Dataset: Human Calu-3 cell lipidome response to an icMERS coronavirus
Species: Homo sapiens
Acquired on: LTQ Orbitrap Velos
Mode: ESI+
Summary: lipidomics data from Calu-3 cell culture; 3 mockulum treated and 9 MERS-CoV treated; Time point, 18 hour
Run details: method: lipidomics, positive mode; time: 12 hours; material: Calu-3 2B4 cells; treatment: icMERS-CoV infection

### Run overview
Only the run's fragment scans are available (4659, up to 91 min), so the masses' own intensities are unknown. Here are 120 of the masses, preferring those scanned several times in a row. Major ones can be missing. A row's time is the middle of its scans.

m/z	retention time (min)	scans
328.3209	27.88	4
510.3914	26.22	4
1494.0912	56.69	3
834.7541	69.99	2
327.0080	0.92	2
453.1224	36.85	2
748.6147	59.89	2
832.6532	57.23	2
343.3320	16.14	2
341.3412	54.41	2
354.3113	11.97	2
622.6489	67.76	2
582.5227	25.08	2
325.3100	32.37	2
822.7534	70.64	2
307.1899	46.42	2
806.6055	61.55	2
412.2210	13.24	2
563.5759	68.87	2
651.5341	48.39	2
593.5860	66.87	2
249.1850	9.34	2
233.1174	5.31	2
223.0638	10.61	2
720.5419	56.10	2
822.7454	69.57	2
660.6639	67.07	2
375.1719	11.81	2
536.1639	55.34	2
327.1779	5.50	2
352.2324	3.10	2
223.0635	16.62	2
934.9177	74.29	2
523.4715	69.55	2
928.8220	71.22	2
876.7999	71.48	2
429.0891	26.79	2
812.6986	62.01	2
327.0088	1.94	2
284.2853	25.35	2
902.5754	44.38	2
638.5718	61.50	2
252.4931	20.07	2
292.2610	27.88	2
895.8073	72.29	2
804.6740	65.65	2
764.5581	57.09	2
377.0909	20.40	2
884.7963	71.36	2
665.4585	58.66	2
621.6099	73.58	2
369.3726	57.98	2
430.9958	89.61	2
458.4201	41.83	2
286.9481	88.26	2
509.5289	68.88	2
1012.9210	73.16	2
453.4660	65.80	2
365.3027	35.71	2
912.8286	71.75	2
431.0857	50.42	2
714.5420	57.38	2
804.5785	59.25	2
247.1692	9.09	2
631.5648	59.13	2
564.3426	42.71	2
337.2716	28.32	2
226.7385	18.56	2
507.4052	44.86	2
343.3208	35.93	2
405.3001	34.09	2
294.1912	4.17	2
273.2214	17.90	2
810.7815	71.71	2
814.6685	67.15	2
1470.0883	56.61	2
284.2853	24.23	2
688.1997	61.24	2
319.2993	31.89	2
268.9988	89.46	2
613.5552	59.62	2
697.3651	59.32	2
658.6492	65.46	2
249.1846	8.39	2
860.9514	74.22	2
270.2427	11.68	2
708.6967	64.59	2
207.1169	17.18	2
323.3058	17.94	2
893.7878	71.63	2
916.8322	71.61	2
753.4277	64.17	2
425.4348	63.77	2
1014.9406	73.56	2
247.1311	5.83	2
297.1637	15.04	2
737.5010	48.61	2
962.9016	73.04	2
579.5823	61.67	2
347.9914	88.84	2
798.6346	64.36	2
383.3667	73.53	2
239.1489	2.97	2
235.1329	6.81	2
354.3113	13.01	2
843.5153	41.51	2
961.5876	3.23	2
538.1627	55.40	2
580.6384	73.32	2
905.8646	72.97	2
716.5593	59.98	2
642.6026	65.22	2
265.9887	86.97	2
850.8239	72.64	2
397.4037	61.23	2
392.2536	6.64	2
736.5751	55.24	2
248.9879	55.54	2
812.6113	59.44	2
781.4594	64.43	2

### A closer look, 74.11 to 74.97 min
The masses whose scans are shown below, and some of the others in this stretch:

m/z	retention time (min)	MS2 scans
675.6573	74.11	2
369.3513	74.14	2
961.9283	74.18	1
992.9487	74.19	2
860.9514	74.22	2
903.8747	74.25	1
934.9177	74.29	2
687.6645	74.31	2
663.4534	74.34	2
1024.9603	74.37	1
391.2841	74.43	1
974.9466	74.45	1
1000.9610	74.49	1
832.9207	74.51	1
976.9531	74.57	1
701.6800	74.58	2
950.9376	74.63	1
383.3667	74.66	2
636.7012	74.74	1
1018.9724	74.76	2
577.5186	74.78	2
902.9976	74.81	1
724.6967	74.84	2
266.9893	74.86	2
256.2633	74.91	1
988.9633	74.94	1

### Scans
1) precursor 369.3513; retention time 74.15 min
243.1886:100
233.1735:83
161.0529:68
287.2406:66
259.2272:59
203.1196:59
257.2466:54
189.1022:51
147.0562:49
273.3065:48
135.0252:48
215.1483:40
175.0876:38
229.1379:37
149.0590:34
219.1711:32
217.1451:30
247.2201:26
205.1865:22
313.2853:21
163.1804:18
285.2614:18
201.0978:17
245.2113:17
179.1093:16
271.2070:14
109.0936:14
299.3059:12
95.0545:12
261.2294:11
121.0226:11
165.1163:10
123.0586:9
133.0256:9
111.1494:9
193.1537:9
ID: Composition C27H45+; not identified further. This scan alone may not settle the call. Some main peaks are unassigned, so the spectrum may be mixed.

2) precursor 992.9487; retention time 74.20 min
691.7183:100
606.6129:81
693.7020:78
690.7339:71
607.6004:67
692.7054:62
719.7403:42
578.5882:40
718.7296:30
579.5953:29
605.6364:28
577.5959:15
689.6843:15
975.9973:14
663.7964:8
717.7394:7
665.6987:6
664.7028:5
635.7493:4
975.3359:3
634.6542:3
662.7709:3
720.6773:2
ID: Tentative composition C63H124NO6+. The selected precursor is its M+2 isotope peak. (p = 0.65)

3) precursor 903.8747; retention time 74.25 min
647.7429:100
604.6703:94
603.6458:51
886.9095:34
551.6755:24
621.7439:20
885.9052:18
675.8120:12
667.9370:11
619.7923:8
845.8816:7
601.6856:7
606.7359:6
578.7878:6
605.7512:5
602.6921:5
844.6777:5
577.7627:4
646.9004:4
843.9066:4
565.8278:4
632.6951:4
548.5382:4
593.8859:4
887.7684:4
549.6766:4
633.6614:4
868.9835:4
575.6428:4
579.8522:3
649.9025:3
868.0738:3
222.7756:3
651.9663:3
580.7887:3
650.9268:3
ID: Tentative composition C59H115O5+. This scan alone may not settle the call.

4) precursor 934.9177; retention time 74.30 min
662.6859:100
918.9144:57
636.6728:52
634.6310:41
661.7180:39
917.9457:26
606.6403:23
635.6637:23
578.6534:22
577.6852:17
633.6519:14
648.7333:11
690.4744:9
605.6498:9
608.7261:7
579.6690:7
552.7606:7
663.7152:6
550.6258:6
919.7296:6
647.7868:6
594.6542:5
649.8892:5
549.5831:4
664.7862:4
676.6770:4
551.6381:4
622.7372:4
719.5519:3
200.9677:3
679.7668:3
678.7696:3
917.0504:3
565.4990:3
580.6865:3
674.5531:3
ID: Tentative composition C60H120NO5+. This scan alone may not settle the call.

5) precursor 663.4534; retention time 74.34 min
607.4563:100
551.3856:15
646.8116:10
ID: Composition C42H64O4P+; not identified further. This scan alone may not settle the call. Some main peaks are unassigned, so the spectrum may be mixed.

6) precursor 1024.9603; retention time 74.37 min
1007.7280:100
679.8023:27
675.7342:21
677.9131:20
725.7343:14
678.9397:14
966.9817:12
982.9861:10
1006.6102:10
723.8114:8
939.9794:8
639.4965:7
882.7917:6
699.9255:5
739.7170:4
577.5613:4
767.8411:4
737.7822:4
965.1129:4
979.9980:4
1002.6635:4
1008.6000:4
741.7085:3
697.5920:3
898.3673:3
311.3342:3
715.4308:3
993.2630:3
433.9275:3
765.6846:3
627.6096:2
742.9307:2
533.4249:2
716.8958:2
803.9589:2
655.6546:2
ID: Tentative composition C67H126NO5+. This scan alone may not settle the call.

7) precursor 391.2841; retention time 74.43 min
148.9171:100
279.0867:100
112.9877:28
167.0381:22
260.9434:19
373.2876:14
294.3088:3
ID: Tentative composition C24H39O4+. This scan alone may not settle the call. Some main peaks are unassigned, so the spectrum may be mixed.

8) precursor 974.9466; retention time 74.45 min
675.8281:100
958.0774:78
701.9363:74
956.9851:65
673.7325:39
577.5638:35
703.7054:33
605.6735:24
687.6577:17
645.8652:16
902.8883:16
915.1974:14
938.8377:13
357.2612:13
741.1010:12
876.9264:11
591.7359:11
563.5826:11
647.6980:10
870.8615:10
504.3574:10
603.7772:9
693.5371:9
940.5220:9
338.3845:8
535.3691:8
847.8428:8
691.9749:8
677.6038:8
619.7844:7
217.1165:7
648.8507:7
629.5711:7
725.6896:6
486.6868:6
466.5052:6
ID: Tentative composition C63H124NO5+.

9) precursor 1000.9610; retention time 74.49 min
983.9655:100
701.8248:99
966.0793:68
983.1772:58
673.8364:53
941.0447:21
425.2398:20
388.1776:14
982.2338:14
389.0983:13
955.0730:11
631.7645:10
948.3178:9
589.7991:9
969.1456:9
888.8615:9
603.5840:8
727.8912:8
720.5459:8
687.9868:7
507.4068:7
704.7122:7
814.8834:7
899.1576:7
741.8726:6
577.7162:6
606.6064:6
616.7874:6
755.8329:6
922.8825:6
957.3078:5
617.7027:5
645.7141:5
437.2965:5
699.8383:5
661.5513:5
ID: Tentative composition C65H126NO5+.

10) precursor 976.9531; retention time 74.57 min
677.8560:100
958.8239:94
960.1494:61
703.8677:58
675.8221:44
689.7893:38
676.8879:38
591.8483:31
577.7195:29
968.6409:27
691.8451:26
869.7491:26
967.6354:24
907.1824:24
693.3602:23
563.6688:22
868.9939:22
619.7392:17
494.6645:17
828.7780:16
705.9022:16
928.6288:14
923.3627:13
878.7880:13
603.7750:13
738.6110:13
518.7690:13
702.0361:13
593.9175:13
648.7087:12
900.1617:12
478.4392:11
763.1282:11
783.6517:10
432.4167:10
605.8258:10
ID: Tentative composition C63H124NO5+. The selected precursor is its M+2 isotope peak.

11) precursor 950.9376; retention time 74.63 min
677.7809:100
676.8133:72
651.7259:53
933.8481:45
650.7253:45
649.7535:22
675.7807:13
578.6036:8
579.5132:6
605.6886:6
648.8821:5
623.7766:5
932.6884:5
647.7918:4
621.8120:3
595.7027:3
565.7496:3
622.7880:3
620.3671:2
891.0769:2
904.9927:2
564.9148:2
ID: Tentative composition C61H122NO5+. The selected precursor is its M+2 isotope peak.

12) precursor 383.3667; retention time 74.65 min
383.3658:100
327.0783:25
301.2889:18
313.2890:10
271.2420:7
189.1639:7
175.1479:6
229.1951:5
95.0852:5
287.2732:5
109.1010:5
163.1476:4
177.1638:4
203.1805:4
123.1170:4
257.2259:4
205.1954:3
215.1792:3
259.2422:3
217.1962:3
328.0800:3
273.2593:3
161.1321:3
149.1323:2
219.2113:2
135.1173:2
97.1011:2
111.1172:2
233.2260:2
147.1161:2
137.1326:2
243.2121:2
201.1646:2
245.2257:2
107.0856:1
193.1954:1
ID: Composition C28H47+; not identified further. (p = 0.95). Class: Steroids and steroid derivatives.
Annotated peaks:
m/z 95.0852 C7H11+
m/z 97.1011 C7H13+
m/z 107.0856 C8H11+
m/z 109.1010 C8H13+
m/z 111.1172 C8H15+
m/z 123.1170 C9H15+
m/z 135.1173 C10H15+
m/z 137.1326 C10H17+
m/z 147.1161 C11H15+
m/z 149.1323 C11H17+
m/z 161.1321 C12H17+
m/z 163.1476 C12H19+
m/z 175.1479 C13H19+
m/z 177.1638 C13H21+
m/z 189.1639 C14H21+
m/z 193.1954 C14H25+
m/z 201.1646 C15H21+
m/z 203.1805 C15H23+
m/z 205.1954 C15H25+
m/z 215.1792 C16H23+
m/z 217.1962 C16H25+
m/z 219.2113 C16H27+
m/z 229.1951 C17H25+
m/z 233.2260 C17H29+
m/z 245.2257 C18H29+
m/z 257.2259 C19H29+
m/z 259.2422 C19H31+
m/z 271.2420 C20H31+
m/z 287.2732 C21H35+ (C7H12 lost)
m/z 301.2889 C22H37+ (C6H10 lost)
m/z 313.2890 C23H37+ (C5H10 lost)
m/z 383.3658 C28H47+ precursor

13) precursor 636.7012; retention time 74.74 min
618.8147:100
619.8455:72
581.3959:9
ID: Tentative composition C43H90NO+.

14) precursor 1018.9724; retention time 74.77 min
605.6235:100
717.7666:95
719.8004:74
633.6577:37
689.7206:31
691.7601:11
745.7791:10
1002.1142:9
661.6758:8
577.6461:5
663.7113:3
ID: Tentative composition C65H128NO6+.
Annotated peaks:
m/z 605.6235 C41H81O2+
m/z 633.6577 C43H85O2+
m/z 689.7206 C47H93O2+
m/z 719.8004 C50H103O+
m/z 745.7791 C51H101O2+

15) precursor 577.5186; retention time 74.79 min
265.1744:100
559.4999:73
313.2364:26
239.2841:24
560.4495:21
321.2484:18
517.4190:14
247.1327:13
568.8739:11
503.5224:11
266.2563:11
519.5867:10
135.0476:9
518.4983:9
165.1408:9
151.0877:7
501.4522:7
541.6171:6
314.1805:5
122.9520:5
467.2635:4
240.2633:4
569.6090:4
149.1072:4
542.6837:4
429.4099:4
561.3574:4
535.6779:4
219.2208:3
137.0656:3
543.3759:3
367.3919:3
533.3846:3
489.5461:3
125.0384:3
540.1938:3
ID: Composition C37H69O4+; not identified further. This scan alone may not settle the call.

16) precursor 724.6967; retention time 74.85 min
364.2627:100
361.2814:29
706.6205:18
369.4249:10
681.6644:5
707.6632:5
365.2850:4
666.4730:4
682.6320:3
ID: Tentative composition C49H90NO2+.

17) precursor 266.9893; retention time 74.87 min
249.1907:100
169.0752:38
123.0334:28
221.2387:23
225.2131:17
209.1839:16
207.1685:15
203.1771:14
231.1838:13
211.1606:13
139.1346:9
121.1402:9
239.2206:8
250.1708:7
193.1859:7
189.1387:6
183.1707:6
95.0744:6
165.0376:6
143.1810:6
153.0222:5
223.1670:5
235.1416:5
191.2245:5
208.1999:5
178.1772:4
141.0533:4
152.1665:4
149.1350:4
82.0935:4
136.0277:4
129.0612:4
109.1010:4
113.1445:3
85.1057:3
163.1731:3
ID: Reads as inorganic or metal-containing ion. This scan alone may not settle the call. (p = 0.78)

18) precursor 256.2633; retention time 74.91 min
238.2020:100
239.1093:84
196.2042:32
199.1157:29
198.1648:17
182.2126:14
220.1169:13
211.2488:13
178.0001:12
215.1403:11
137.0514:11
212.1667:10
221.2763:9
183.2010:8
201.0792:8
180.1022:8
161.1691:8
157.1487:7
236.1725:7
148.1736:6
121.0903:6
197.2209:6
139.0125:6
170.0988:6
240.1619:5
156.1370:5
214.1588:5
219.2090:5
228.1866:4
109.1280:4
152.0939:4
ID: Tentative composition C16H34NO+.

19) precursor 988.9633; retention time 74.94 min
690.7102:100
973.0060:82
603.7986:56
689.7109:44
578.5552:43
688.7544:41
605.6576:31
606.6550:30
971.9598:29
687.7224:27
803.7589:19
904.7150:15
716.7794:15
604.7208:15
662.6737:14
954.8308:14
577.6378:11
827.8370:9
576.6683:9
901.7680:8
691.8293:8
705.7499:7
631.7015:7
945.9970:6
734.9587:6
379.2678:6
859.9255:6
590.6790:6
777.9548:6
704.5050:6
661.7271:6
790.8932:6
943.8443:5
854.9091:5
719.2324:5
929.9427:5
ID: Tentative composition C64H126NO5+.

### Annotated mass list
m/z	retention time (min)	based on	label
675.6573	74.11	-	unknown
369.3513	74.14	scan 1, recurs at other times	probably C27H45+ (the spectrum may be mixed) (perhaps background, or a peak's tail)
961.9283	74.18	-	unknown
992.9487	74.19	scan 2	perhaps an isotope peak of C63H124NO6+
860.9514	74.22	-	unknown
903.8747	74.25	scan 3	tentatively C59H115O5+
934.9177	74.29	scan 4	tentatively C60H120NO5+
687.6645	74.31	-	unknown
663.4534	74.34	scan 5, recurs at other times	probably C42H64O4P+ (the spectrum may be mixed) (perhaps background, or a peak's tail)
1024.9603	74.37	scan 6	tentatively C67H126NO5+
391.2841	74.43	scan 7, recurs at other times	tentatively C24H39O4+ (the spectrum may be mixed) (perhaps background, or a peak's tail)
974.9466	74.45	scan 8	tentatively C63H124NO5+
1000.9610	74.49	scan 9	tentatively C65H126NO5+
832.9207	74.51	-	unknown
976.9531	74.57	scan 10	perhaps an isotope peak of C63H124NO5+
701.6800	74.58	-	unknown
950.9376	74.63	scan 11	perhaps an isotope peak of C61H122NO5+
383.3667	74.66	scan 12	C28H47+
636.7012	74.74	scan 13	tentatively C43H90NO+
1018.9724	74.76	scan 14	tentatively C65H128NO6+
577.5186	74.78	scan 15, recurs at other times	probably C37H69O4+ (perhaps background, or a peak's tail)
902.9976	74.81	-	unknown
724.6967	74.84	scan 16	tentatively C49H90NO2+
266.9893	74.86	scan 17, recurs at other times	probably an inorganic or metal-containing ion (perhaps background, or a peak's tail)
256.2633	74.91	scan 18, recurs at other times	tentatively C16H34NO+ (perhaps background, or a peak's tail)
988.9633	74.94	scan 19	tentatively C64H126NO5+